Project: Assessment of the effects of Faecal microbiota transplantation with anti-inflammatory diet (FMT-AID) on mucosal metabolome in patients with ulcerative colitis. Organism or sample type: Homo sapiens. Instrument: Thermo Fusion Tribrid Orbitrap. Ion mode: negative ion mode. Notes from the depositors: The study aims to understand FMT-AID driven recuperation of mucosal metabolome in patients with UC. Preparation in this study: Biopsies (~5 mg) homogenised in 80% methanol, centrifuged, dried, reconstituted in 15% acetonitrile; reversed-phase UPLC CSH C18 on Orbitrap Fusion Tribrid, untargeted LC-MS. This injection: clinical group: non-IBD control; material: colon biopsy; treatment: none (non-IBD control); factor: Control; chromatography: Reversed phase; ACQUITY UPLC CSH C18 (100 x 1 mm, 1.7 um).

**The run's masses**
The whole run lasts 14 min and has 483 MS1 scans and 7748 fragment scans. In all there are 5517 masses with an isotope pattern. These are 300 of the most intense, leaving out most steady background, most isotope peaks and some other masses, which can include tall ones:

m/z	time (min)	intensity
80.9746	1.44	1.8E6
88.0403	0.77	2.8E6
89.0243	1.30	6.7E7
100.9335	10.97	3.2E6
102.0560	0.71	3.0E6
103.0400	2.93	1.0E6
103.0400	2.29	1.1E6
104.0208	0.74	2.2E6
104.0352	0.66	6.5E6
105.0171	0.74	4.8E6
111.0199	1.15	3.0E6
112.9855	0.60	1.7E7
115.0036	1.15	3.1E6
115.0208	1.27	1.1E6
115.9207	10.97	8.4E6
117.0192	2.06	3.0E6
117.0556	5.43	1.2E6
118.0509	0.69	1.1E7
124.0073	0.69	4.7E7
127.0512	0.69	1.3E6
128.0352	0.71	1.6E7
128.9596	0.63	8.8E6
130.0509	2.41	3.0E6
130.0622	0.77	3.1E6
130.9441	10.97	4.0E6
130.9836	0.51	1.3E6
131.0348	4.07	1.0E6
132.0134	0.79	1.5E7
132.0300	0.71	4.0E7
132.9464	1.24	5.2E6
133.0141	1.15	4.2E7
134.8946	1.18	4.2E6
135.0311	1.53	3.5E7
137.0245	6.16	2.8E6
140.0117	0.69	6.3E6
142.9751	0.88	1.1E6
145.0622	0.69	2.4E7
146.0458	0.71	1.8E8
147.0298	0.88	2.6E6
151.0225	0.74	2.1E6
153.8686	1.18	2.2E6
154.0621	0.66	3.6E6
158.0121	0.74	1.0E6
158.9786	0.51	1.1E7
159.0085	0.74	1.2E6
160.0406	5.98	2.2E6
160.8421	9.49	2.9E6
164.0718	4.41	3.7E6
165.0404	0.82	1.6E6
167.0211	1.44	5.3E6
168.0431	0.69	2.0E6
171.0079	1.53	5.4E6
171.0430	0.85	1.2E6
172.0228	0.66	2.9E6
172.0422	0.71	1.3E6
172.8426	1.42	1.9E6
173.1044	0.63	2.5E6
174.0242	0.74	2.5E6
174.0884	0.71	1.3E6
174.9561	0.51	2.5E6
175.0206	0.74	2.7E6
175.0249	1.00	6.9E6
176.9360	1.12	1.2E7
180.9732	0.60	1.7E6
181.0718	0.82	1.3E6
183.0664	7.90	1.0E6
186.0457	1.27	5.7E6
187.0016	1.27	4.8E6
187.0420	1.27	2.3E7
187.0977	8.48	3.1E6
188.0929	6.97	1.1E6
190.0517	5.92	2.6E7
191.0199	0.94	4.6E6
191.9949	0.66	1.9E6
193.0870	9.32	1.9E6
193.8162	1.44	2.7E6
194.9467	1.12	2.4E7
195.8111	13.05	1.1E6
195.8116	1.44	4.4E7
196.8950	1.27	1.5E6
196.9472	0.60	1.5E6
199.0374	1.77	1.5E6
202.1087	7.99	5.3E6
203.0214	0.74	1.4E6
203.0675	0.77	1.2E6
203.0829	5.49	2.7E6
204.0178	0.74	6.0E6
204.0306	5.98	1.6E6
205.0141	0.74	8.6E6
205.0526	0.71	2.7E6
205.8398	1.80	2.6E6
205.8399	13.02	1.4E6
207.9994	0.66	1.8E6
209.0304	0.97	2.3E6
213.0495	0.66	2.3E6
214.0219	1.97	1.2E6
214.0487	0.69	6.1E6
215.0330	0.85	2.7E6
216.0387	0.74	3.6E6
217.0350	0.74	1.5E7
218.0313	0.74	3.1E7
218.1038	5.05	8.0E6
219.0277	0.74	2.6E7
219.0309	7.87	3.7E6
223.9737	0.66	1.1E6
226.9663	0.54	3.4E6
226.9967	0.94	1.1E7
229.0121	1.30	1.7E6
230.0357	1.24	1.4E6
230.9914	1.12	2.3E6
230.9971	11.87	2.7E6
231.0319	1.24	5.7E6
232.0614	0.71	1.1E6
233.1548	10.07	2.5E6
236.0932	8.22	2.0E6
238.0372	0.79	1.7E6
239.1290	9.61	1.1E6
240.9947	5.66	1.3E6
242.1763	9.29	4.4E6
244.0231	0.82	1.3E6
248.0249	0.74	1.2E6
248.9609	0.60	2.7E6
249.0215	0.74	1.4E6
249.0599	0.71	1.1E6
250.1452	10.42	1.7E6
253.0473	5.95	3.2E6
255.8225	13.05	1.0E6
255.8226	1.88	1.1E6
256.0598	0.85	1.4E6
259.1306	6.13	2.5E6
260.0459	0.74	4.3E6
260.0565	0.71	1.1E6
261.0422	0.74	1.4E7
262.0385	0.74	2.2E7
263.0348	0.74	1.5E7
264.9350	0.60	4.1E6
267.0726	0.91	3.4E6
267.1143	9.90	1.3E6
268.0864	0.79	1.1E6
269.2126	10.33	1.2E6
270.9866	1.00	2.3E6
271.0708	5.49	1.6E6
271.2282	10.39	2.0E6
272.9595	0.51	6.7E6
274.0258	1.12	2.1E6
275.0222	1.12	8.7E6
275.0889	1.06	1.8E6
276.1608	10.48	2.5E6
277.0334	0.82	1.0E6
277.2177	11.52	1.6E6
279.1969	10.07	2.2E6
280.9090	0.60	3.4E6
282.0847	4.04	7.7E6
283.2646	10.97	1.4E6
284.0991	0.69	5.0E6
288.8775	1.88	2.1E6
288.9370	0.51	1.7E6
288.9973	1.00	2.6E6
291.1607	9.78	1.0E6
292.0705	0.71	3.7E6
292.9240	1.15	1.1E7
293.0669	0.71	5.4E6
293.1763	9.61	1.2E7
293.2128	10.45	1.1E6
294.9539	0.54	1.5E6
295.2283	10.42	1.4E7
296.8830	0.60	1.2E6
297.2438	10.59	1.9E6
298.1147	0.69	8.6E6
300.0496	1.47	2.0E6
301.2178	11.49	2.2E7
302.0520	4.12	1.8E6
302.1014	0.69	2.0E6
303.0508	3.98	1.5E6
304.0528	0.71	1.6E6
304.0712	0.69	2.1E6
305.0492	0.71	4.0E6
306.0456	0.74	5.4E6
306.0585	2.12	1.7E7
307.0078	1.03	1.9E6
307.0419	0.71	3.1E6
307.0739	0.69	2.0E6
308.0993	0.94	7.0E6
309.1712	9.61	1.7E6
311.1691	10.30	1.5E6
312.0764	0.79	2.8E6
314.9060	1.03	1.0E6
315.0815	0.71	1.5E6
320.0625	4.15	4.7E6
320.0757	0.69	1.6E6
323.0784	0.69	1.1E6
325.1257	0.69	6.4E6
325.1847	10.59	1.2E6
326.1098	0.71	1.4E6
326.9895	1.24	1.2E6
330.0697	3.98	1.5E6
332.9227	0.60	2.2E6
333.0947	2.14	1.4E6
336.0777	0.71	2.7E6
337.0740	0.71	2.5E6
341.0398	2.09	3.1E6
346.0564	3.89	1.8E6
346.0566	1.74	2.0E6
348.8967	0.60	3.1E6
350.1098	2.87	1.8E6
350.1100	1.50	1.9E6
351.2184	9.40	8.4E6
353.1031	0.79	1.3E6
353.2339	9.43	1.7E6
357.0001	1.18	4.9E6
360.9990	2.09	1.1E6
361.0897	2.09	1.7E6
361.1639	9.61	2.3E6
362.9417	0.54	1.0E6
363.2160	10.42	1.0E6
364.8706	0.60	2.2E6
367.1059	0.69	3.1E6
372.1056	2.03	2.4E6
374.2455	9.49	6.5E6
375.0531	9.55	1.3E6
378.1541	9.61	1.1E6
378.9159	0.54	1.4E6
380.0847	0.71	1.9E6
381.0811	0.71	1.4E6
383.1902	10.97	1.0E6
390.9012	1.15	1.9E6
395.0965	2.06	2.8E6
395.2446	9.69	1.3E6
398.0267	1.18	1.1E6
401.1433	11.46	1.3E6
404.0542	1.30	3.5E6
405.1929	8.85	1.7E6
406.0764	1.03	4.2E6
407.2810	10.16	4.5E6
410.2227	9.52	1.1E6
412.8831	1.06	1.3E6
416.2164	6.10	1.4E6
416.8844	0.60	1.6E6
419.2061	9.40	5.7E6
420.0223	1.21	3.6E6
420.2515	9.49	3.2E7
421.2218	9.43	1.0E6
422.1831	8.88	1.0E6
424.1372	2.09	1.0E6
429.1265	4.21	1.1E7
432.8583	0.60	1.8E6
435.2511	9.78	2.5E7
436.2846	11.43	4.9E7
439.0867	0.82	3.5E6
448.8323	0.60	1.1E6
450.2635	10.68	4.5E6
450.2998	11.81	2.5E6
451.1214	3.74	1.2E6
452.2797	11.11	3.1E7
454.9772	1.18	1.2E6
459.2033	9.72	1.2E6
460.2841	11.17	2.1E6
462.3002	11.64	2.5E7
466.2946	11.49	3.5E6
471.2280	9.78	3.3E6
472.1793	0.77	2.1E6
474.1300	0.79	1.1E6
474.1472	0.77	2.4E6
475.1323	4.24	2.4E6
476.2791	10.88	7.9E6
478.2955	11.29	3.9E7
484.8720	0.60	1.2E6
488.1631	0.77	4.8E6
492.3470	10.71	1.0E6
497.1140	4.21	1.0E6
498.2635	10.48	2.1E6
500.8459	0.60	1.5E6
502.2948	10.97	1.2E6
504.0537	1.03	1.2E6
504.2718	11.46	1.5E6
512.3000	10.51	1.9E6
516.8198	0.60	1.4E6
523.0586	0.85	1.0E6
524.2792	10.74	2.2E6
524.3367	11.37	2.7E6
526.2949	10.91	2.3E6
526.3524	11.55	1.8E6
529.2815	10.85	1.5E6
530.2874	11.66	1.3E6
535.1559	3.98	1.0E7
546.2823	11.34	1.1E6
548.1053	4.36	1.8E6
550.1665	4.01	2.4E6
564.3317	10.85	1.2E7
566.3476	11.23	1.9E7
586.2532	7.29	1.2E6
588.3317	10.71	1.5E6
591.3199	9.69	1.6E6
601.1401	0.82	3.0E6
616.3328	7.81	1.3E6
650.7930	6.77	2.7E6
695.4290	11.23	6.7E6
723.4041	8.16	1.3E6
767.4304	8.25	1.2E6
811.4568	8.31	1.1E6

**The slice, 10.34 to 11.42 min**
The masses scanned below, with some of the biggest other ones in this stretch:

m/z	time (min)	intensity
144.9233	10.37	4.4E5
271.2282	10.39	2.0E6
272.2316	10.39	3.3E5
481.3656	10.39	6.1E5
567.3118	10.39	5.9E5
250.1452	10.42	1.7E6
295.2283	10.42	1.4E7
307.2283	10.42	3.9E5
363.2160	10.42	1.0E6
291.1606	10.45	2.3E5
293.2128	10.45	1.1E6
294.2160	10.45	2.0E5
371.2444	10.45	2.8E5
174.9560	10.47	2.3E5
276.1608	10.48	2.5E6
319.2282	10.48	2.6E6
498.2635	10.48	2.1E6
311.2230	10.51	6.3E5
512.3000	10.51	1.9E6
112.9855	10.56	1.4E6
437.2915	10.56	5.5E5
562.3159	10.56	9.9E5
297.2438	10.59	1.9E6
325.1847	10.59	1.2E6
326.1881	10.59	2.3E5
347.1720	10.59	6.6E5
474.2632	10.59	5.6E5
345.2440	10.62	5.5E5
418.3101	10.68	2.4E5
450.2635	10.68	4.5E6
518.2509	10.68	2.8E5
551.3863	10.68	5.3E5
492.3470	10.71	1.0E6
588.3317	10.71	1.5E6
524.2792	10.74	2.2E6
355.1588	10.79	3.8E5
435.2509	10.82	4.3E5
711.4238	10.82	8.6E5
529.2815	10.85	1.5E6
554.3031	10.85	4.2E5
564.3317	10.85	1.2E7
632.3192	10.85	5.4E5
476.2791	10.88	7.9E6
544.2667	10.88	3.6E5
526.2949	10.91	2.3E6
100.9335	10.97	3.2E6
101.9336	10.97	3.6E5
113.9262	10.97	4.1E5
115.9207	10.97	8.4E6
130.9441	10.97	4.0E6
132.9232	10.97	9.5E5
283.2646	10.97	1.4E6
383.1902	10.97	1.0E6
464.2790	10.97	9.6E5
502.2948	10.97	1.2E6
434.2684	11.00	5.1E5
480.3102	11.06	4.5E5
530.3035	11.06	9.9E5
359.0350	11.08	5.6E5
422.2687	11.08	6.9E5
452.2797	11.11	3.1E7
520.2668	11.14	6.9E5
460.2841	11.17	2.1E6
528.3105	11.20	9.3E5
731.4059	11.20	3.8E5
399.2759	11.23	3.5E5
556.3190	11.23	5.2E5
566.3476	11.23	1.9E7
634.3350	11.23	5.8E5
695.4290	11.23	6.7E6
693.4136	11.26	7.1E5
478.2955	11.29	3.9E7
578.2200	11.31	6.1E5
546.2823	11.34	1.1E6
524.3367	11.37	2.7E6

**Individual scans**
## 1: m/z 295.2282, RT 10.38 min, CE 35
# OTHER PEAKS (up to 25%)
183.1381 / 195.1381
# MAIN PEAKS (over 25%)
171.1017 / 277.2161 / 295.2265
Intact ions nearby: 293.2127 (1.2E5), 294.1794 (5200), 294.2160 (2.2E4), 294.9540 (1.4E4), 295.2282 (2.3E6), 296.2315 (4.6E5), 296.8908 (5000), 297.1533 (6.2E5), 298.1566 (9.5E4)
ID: Ion formula C18H31O3-; adduct and structure open. Confidence 1.00. Class: Fatty Acyls.
Peak formulas, by exact mass: 295.2265 C18H31O3- (precursor); 277.2161 C18H29O2-; 195.1381 C12H19O2-; 171.1017 C9H15O3-

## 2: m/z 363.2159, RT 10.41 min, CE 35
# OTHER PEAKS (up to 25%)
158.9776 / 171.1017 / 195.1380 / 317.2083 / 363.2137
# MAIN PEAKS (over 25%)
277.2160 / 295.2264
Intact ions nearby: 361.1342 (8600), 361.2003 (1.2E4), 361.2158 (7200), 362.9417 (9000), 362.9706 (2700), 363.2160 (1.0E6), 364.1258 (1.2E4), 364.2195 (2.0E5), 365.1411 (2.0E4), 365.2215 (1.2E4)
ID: Ion formula C19H32NaO5-; adduct and structure open. Confidence 0.98. Class: Fatty Acyls. This ion alone may not settle the call.
Peak formulas, by exact mass: 363.2137 C19H32NaO5- (precursor); 317.2083 C18H30NaO3-; 295.2264 C18H31O3-; 277.2160 C18H29O2-; 195.1380 C12H19O2-; 171.1017 C9H15O3-

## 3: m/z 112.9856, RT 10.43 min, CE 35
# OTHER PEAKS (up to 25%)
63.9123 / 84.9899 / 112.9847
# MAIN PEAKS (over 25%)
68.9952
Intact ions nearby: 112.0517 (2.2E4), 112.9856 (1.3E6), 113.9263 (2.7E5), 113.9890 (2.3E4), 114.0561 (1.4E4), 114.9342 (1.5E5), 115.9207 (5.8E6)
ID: [M-H]- of C2HF3O2; best candidate, uncertain: Trifluoroacetic acid, O=C(O)C(F)(F)F. Confidence 0.60. Class: Carboxylic acids and derivatives.
Peak formulas, by exact mass: 112.9847 C2F3O2- (precursor); 84.9899 CF3O-; 68.9952 CF3-
Candidates for C2HF3O2 [M-H]-, with the chance of each: 60% Trifluoroacetic acid, O=C(O)C(F)(F)F; 13% 2,2-difluoro-2-hydroxyacetyl fluoride, O=C(F)C(O)(F)F; 27% something else

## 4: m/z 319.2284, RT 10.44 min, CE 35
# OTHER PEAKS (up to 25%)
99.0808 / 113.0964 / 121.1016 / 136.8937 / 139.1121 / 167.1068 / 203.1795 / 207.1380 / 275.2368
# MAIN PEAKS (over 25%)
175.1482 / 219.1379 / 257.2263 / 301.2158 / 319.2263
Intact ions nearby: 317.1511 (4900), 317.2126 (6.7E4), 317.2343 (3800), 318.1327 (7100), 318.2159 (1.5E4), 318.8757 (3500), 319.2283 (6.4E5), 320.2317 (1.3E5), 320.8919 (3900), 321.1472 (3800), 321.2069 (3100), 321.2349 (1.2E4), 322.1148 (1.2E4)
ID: Ion formula C20H31O3-; adduct and structure open. Confidence 1.00.
Peak formulas, by exact mass: 319.2263 C20H31O3- (precursor); 301.2158 C20H29O2-; 275.2368 C19H31O-; 257.2263 C19H29-; 219.1379 C14H19O2-; 207.1380 C13H19O2-; 203.1795 C15H23-; 175.1482 C13H19-; 167.1068 C10H15O2-; 139.1121 C9H15O-; 121.1016 C9H13-; 113.0964 C7H13O-; 99.0808 C6H11O-

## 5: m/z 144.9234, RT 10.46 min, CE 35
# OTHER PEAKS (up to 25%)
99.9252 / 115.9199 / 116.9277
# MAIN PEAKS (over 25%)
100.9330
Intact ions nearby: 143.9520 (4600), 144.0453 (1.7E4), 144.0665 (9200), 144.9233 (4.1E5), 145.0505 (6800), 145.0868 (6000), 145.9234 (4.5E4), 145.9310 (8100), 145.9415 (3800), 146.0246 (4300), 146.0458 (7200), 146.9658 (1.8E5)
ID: Reads as inorganic or metal-containing ion. Confidence 0.80.

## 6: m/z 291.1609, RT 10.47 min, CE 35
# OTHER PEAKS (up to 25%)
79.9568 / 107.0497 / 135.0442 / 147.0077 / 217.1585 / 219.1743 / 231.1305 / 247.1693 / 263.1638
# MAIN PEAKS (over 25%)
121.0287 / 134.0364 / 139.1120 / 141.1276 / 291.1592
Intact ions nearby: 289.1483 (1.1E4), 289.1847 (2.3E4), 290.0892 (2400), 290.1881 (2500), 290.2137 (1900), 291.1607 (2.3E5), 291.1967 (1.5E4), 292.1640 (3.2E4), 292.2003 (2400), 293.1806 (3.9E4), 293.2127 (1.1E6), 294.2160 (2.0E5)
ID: Ion formula C17H23O4-; adduct and structure open. Confidence 1.00. Class: Benzene and substituted derivatives.
Peak formulas, by exact mass: 291.1592 C17H23O4- (precursor); 263.1638 C16H23O3-; 247.1693 C16H23O2-; 219.1743 C15H23O-; 141.1276 C9H17O-; 139.1120 C9H15O-; 134.0364 C8H6O2-•; 121.0287 C7H5O2-; 107.0497 C7H7O-

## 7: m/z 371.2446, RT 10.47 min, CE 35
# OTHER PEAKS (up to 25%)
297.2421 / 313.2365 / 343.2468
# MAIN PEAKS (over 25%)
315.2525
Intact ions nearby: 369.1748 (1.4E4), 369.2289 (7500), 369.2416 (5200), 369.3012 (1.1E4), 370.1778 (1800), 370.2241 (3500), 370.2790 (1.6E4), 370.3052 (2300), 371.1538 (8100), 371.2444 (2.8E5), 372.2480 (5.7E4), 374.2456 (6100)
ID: Ion C20H35O6-, likely [M-H]- of C20H36O6; structure open. Confidence 0.97.
Peak formulas, by exact mass: 343.2468 C19H35O5-; 315.2525 C18H35O4-; 297.2421 C18H33O3-

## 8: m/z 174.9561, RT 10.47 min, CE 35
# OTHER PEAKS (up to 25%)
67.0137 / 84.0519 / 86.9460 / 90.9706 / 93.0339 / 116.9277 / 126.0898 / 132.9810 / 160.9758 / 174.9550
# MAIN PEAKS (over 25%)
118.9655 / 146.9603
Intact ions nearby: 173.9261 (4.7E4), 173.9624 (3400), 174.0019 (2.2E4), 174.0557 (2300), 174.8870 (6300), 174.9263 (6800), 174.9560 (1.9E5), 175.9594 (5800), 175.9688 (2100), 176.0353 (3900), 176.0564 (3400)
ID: Probably not a sample metabolite as such: calcium adduct ion, CaC3H3O6-. Confidence 0.89.

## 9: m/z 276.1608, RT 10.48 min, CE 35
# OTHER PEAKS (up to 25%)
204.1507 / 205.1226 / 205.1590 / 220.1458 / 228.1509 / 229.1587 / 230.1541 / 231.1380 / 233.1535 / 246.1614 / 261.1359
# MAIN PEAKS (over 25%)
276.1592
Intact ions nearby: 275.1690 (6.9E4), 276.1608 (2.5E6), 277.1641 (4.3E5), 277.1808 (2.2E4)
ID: Ion formula C16H22NO3-; adduct and structure open. Confidence 1.00. Class: Benzene and substituted derivatives.
Peak formulas, by exact mass: 276.1592 C16H22NO3- (precursor); 233.1535 C15H21O2-; 231.1380 C15H19O2-; 230.1541 C15H20NO-; 220.1458 C14H20O2-•; 205.1590 C14H21O-; 205.1226 C13H17O2-

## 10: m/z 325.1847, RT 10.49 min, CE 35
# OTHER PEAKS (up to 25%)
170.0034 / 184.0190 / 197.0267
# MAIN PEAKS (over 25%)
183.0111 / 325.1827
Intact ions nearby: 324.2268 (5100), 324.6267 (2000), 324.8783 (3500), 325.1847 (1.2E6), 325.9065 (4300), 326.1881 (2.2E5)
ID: Tentatively 4-dodecan-6-ylbenzenesulfonic acid, CCCCCCC(CCCCC)c1ccc(S(=O)(=O)O)cc1 or a related isomer (C18H30O3S, [M-H]-). Confidence 0.52. Class: Benzene and substituted derivatives.
Peak formulas, by exact mass: 325.1827 C18H29O3S- (precursor); 197.0267 C9H9O3S-; 184.0190 C8H8O3S-•; 183.0111 C8H7O3S-

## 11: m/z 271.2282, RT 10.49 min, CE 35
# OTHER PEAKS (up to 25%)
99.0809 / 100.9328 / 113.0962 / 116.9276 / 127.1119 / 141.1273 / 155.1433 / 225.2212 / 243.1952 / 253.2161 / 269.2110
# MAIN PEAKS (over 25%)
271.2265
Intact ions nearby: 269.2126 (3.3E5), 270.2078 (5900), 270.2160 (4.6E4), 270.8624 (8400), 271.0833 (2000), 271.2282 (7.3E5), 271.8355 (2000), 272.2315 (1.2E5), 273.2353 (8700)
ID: Ion formula C16H31O3-; adduct and structure open. Confidence 1.00. Class: Fatty Acyls.
Peak formulas, by exact mass: 271.2265 C16H31O3- (precursor); 253.2161 C16H29O2-; 243.1952 C14H27O3-; 225.2212 C15H29O-; 155.1433 C10H19O-; 141.1273 C9H17O-; 127.1119 C8H15O-; 113.0962 C7H13O-; 99.0809 C6H11O-

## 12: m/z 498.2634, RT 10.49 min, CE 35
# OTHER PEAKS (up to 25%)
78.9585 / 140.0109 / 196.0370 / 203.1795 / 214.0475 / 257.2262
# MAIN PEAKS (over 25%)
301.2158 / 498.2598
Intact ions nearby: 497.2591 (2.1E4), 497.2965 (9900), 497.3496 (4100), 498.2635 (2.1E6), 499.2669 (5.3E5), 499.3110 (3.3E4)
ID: [M-H]- of LPE 20:5, C25H42NO7P (rule-based lipid annotation). The chain is known only by its carbons and double bonds.
Peak formulas, by exact mass: 498.2598 C25H41NO7P- (precursor); 301.2158 C20H29O2-; 257.2262 C19H29-; 214.0475 C5H13NO6P-; 203.1795 C15H23-

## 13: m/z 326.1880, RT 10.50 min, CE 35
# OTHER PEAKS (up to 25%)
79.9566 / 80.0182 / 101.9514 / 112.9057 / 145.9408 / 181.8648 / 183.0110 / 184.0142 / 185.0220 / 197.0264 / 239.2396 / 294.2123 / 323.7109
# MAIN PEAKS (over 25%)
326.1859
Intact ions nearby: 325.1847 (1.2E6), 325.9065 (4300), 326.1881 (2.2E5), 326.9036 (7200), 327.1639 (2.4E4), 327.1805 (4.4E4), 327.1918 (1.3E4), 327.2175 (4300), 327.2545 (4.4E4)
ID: Tentatively 4-dodecan-6-ylbenzenesulfonic acid, CCCCCCC(CCCCC)c1ccc(S(=O)(=O)O)cc1 or a related isomer (C18H30O3S, [M-H]-). Confidence 0.51. Class: Benzene and substituted derivatives. What was isolated is the M+1 isotope of that ion.

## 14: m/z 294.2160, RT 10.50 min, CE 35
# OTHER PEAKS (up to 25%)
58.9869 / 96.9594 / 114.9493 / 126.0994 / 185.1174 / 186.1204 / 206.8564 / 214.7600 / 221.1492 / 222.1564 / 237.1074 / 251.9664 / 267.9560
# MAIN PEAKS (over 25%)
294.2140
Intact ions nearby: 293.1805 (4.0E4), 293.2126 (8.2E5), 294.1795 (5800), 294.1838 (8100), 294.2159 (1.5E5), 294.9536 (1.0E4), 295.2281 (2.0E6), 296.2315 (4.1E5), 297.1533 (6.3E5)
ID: Ion formula C18H29O3-; adduct and structure open. What was isolated is the M+1 isotope of that ion.

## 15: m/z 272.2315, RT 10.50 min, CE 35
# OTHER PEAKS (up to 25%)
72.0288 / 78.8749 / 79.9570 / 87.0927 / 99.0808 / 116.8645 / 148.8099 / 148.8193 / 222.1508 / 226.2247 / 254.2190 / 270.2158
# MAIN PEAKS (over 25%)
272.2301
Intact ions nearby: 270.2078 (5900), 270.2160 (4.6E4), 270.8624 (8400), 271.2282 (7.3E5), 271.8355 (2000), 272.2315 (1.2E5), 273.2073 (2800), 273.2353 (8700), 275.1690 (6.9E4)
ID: Ion formula C16H31O3-; adduct and structure open. What was isolated is the M+1 isotope of that ion.

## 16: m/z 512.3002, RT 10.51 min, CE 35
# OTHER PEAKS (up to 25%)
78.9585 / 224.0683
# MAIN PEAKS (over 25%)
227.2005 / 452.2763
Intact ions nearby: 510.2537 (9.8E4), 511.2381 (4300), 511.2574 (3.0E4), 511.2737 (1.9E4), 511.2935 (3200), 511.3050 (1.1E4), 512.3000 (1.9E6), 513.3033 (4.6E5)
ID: Fragments are those of a lysophosphatidylcholine. Mass fits LPC 14:0, C22H46NO7P, as [M+HCOO]-.
Peak formulas, by exact mass: 452.2763 C21H43NO7P-; 227.2005 C14H27O2-; 224.0683 C7H15NO5P-

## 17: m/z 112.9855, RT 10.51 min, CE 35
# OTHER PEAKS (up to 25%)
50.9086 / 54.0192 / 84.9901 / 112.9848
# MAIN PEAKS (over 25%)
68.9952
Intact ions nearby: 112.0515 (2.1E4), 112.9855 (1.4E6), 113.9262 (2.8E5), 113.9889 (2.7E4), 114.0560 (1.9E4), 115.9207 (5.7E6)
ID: Ion C2F3O2-, likely [M-H]- of C2HF3O2; structure open. This scan alone may not settle the call. Confidence 0.92.
Peak formulas, by exact mass: 112.9848 C2F3O2- (precursor); 84.9901 CF3O-; 68.9952 CF3-
Candidates for C2HF3O2 [M-H]-, with the chance of each: 42% Trifluoroacetic acid, O=C(O)C(F)(F)F; 15% 2,2-difluoro-2-hydroxyacetyl fluoride, O=C(F)C(O)(F)F; 4% difluoromethyl carbonofluoridate, O=C(F)OC(F)F; 39% something else

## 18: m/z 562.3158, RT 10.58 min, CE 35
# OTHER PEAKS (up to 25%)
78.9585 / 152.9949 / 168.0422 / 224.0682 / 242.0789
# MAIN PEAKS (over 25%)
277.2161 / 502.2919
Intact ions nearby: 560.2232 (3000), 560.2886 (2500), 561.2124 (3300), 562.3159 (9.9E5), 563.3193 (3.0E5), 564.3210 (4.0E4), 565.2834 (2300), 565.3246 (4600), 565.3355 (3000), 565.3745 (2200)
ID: Lipid: LPC 18:3 (C26H48NO7P, [M+HCOO]-). The chain is known only by its carbons and double bonds.
Peak formulas, by exact mass: 502.2919 C25H45NO7P-; 277.2161 C18H29O2-; 224.0682 C7H15NO5P-

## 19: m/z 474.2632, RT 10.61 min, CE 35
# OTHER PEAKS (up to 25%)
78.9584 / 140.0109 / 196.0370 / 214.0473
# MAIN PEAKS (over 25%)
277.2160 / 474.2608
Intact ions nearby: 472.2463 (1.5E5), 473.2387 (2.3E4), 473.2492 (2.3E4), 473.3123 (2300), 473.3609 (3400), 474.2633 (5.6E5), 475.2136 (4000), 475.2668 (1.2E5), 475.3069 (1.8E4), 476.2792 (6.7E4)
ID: [M-H]- of LPE 18:3, C23H42NO7P (rule-based lipid annotation).
Peak formulas, by exact mass: 474.2608 C23H41NO7P- (precursor); 277.2160 C18H29O2-; 196.0370 C5H11NO5P-; 78.9584 O3P-

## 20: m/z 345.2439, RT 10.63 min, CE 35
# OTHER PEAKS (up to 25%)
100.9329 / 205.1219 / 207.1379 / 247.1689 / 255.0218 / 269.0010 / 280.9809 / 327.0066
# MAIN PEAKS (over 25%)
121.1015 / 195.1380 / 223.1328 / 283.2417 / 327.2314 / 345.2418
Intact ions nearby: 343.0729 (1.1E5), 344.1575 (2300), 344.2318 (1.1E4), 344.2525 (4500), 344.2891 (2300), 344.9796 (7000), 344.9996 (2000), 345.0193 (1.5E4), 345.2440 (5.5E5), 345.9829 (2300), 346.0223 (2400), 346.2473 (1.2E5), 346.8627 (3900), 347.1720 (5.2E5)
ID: [M-H]- of FA 22:5;O, C22H34O3. Confidence 0.93.
Peak formulas, by exact mass: 345.2418 C22H33O3- (precursor); 327.2314 C22H31O2-; 283.2417 C21H31-; 247.1689 C16H23O2-; 223.1328 C13H19O3-; 207.1379 C13H19O2-; 205.1219 C13H17O2-; 195.1380 C12H19O2-; 121.1015 C9H13-

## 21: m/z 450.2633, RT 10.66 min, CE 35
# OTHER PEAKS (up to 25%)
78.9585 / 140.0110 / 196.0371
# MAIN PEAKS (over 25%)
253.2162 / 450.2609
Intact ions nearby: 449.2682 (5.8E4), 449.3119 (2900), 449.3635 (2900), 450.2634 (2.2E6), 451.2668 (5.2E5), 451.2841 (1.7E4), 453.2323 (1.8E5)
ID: Fragments are those of a lysophosphatidylethanolamine. Mass fits LPE 16:1, C21H42NO7P, as [M-H]-.
Peak formulas, by exact mass: 450.2609 C21H41NO7P- (precursor); 253.2162 C16H29O2-; 196.0371 C5H11NO5P-

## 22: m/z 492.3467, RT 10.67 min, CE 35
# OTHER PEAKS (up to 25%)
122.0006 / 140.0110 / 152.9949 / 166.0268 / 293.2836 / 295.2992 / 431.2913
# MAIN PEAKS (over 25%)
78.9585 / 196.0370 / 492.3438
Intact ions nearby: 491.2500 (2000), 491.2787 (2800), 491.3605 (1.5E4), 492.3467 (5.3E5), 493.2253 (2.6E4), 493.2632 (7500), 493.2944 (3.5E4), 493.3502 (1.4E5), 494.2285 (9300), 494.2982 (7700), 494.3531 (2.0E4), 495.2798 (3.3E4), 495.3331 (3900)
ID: Ion formula C25H51NO6P-; adduct and structure open. Confidence 1.00. Class: Glycerophospholipids.
Peak formulas, by exact mass: 492.3438 C25H51NO6P- (precursor); 431.2913 C23H44O5P-; 295.2992 C20H39O-; 293.2836 C20H37O-; 196.0370 C5H11NO5P-; 152.9949 C3H6O5P-; 140.0110 C2H7NO4P-; 122.0006 C2H5NO3P-; 78.9585 O3P-

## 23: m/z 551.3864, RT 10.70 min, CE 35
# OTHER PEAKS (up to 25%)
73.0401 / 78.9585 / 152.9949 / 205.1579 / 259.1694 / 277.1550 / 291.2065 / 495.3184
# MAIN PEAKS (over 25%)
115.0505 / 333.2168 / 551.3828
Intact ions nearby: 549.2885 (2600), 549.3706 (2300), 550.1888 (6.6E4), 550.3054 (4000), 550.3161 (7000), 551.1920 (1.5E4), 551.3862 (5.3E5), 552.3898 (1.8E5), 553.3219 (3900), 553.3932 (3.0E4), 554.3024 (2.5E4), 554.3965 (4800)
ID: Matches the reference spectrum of Antioxidant 1024. Formula C34H52N2O4, ion [M-H]-, structure c1(C(C)(C)C)cc(CCC(=O)NNC(=O)CCc2cc(C(C)(C)C)c(O)c(C(C)(C)C)c2)cc(C(C)(C)C)c1O.
Peak formulas, by exact mass: 551.3828 C34H51N2O4- (precursor); 333.2168 C19H29N2O3-; 291.2065 C17H27N2O2-; 259.1694 C17H23O2-; 115.0505 C4H7N2O2-; 73.0401 C2H5N2O-

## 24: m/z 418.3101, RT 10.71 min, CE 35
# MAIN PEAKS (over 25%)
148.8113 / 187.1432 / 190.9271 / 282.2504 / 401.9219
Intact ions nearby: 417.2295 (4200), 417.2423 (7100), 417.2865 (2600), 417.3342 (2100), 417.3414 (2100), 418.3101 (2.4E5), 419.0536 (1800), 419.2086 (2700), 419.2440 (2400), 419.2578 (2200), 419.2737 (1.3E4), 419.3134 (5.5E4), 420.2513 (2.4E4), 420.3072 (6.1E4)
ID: Best ion formula, uncertain: C22H45NO4P-. This ion alone may not settle the call. Some main peaks are unassigned, so the spectrum may be mixed.

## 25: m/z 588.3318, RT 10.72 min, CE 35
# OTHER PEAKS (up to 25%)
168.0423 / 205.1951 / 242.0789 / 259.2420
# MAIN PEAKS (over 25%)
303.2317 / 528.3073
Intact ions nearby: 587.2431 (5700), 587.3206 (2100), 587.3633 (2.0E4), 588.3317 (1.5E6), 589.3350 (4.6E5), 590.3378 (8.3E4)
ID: LPC 20:4, C28H50NO7P, [M+HCOO]-; lysophosphatidylcholine by its class-specific fragments.
Peak formulas, by exact mass: 528.3073 C27H47NO7P-; 303.2317 C20H31O2-; 259.2420 C19H31-; 242.0789 C7H17NO6P-

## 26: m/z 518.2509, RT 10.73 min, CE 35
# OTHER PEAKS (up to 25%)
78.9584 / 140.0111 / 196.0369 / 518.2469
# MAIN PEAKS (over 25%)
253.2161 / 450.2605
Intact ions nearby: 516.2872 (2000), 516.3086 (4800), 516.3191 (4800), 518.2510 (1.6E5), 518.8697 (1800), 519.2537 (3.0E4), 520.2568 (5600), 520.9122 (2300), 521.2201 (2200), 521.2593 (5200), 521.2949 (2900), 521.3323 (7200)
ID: Elutes with scan 21, and together they fit one molecule, C21H42NO7P, as [M-H]- there and [M-H+HCOONa]- here. That would make the ion C22H42NNaO9P-.
Peak formulas, by exact mass: 518.2469 C22H42NNaO9P- (precursor); 450.2605 C21H41NO7P-; 253.2161 C16H29O2-

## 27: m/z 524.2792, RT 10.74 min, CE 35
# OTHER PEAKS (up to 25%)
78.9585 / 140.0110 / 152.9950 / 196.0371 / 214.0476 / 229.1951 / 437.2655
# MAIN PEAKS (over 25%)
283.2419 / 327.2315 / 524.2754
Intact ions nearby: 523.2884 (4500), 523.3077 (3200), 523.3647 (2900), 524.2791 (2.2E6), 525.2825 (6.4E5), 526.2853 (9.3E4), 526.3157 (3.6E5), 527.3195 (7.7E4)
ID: [M-H]- of LPE 22:6, C27H44NO7P (rule-based lipid annotation). Double-bond position and branching are not determined.
Peak formulas, by exact mass: 524.2754 C27H43NO7P- (precursor); 327.2315 C22H31O2-; 283.2419 C21H31-; 229.1951 C17H25-; 214.0476 C5H13NO6P-; 152.9950 C3H6O5P-; 140.0110 C2H7NO4P-; 78.9585 O3P-

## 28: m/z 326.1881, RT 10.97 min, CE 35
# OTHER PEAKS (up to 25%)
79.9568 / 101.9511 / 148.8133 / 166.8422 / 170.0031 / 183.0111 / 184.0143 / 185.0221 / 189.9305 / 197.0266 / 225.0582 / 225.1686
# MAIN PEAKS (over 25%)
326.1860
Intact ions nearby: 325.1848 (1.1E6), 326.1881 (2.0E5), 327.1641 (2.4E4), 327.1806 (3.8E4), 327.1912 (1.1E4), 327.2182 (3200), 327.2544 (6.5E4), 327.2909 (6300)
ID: Tentatively 4-dodecan-6-ylbenzenesulfonic acid, CCCCCCC(CCCCC)c1ccc(S(=O)(=O)O)cc1 or a related isomer (C18H30O3S, [M-H]-). Confidence 0.51. Class: Benzene and substituted derivatives. What was isolated is the M+1 isotope of that ion.

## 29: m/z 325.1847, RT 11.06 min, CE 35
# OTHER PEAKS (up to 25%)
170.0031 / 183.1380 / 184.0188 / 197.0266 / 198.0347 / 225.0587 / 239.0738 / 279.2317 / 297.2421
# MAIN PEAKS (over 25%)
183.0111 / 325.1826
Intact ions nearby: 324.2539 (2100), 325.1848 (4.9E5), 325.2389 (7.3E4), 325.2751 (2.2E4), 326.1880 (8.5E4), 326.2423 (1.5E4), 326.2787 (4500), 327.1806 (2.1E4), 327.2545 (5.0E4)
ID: Tentatively 4-dodecan-6-ylbenzenesulfonic acid, CCCCCCC(CCCCC)c1ccc(S(=O)(=O)O)cc1 or a related isomer (C18H30O3S, [M-H]-). Confidence 0.52. Class: Benzene and substituted derivatives.
Peak formulas, by exact mass: 325.1826 C18H29O3S- (precursor); 197.0266 C9H9O3S-; 184.0188 C8H8O3S-•; 183.0111 C8H7O3S-

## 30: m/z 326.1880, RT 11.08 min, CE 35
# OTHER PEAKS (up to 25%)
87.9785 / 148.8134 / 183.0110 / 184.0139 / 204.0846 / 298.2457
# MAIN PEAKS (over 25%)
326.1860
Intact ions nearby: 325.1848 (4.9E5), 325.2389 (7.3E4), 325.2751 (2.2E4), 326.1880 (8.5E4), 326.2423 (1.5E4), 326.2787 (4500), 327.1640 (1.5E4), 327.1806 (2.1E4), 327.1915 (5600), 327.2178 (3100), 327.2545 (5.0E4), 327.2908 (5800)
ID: Ion formula C18H29O3S-; adduct and structure open. What was isolated is the M+1 isotope of that ion.

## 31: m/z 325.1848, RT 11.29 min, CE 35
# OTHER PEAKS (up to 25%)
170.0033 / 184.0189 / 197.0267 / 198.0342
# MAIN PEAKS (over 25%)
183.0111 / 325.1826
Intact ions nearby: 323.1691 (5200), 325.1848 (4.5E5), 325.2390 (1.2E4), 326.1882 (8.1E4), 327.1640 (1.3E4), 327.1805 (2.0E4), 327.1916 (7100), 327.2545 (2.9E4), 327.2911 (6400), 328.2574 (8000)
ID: Tentatively 4-dodecan-6-ylbenzenesulfonic acid, CCCCCCC(CCCCC)c1ccc(S(=O)(=O)O)cc1 or a related isomer (C18H30O3S, [M-H]-). Confidence 0.52. Class: Benzene and substituted derivatives.
Peak formulas, by exact mass: 325.1826 C18H29O3S- (precursor); 197.0267 C9H9O3S-; 184.0189 C8H8O3S-•; 183.0111 C8H7O3S-

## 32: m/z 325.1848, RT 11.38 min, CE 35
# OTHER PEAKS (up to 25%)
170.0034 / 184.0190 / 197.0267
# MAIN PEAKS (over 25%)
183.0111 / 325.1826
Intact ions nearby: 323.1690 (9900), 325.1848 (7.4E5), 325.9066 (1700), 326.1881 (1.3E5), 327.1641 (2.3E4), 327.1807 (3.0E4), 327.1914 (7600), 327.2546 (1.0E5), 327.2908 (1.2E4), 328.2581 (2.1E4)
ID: Tentatively 4-dodecan-6-ylbenzenesulfonic acid, CCCCCCC(CCCCC)c1ccc(S(=O)(=O)O)cc1 or a related isomer (C18H30O3S, [M-H]-). Confidence 0.52. Class: Benzene and substituted derivatives.
Peak formulas, by exact mass: 325.1826 C18H29O3S- (precursor); 197.0267 C9H9O3S-; 184.0190 C8H8O3S-•; 183.0111 C8H7O3S-

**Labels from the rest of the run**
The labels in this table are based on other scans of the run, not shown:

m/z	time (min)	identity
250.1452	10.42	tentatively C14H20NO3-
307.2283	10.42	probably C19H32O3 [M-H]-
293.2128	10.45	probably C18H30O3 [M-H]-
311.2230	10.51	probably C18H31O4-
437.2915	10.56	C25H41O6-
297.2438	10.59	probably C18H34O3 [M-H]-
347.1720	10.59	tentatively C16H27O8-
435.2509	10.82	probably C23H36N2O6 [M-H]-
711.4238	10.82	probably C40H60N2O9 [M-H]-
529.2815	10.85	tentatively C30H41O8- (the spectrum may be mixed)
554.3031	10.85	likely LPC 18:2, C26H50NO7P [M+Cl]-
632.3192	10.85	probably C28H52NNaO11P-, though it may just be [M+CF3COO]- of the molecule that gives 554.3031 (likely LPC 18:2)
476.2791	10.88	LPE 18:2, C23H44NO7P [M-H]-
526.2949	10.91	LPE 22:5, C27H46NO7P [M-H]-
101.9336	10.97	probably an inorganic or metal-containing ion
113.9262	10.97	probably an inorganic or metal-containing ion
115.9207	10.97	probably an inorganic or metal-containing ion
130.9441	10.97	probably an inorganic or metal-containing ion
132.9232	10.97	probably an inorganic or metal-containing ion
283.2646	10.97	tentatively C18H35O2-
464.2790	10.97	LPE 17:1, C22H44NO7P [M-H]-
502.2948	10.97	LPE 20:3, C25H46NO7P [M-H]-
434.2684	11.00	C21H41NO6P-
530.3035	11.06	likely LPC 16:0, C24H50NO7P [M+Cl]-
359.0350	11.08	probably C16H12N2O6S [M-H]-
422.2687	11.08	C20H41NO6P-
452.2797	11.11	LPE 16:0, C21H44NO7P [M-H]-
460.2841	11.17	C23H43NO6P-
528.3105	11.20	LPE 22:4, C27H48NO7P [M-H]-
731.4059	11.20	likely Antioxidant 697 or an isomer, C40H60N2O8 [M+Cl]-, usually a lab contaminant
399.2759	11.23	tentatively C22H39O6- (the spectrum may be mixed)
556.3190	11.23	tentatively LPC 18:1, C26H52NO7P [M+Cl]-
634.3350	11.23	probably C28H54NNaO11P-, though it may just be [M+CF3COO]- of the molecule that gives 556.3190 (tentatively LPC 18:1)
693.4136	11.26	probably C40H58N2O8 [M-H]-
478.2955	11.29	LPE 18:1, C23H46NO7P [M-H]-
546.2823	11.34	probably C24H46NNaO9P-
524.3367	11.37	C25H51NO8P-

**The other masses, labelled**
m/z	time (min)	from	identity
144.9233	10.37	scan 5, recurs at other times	probably an inorganic or metal-containing ion (perhaps background, or a peak's tail)
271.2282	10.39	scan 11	C16H31O3-
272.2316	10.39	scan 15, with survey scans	probably an isotope peak of 271.2282
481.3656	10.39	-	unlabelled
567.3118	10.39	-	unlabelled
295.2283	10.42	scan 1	C18H31O3-
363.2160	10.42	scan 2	probably C19H32NaO5-
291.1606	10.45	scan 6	C17H23O4-
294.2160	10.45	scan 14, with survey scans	probably an isotope peak of 293.2128
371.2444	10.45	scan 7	probably C20H36O6 [M-H]-
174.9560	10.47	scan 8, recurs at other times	probably a calcium adduct ion (perhaps background, or a peak's tail)
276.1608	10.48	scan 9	C16H22NO3-
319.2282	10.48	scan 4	C20H31O3-
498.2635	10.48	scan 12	LPE 20:5, C25H42NO7P [M-H]-
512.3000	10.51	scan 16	LPC 14:0, C22H46NO7P [M+HCOO]-
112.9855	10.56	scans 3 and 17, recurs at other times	tentatively Trifluoroacetic acid, C2HF3O2 [M-H]-, usually a lab contaminant (perhaps background, or a peak's tail)
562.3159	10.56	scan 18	LPC 18:3, C26H48NO7P [M+HCOO]-
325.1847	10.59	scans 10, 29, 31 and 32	tentatively 4-dodecan-6-ylbenzenesulfonic acid or an isomer, C18H30O3S [M-H]-, usually a lab contaminant
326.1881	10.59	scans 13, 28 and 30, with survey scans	probably an isotope peak of 325.1847
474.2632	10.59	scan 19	LPE 18:3, C23H42NO7P [M-H]-
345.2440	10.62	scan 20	FA 22:5;O, C22H34O3 [M-H]-
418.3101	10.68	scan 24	tentatively C22H45NO4P- (the spectrum may be mixed)
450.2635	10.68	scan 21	LPE 16:1, C21H42NO7P [M-H]-
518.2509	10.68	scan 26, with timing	probably [M-H+HCOONa]- of the molecule that gives 450.2635 (LPE 16:1)
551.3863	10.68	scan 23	putatively Antioxidant 1024, C34H52N2O4 [M-H]-, usually a lab contaminant
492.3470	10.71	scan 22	C25H51NO6P-
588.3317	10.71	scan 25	LPC 20:4, C28H50NO7P [M+HCOO]-
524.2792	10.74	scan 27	LPE 22:6, C27H44NO7P [M-H]-
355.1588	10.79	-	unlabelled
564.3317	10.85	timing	probably [M+HCOO]- of the molecule that gives 554.3031 (likely LPC 18:2)
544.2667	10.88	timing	probably [M-H+HCOONa]- of the molecule that gives 476.2791 (LPE 18:2)
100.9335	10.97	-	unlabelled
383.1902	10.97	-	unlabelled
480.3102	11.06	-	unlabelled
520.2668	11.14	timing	probably [M-H+HCOONa]- of the molecule that gives 452.2797 (LPE 16:0)
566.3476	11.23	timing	probably [M+HCOO]- of the molecule that gives 556.3190 (tentatively LPC 18:1)
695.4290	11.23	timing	probably [M-H]- of the molecule that gives 731.4059 (likely Antioxidant 697 or an isomer), usually a lab contaminant
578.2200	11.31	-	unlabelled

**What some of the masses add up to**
- At 10.68 min, 2 masses probably come from one molecule, LPE 16:1 (C21H42NO7P): 450.2635 [M-H]- and 518.2509 [M-H+HCOONa]-.
- At 10.85 min, 2 masses probably come from one molecule, likely LPC 18:2 (C26H50NO7P): 554.3031 [M+Cl]- and 564.3317 [M+HCOO]-.
- At 10.88 min, 2 masses probably come from one molecule, LPE 18:2 (C23H44NO7P): 476.2791 [M-H]- and 544.2667 [M-H+HCOONa]-.
- At 11.11 min, 2 masses probably come from one molecule, LPE 16:0 (C21H44NO7P): 452.2797 [M-H]- and 520.2668 [M-H+HCOONa]-.
- At 11.20 min, 2 masses probably come from one molecule, likely Antioxidant 697 or an isomer (C40H60N2O8), usually a lab contaminant: 731.4059 [M+Cl]- and 695.4290 [M-H]-.
- At 11.23 min, 2 masses probably come from one molecule, tentatively LPC 18:1 (C26H52NO7P): 556.3190 [M+Cl]- and 566.3476 [M+HCOO]-.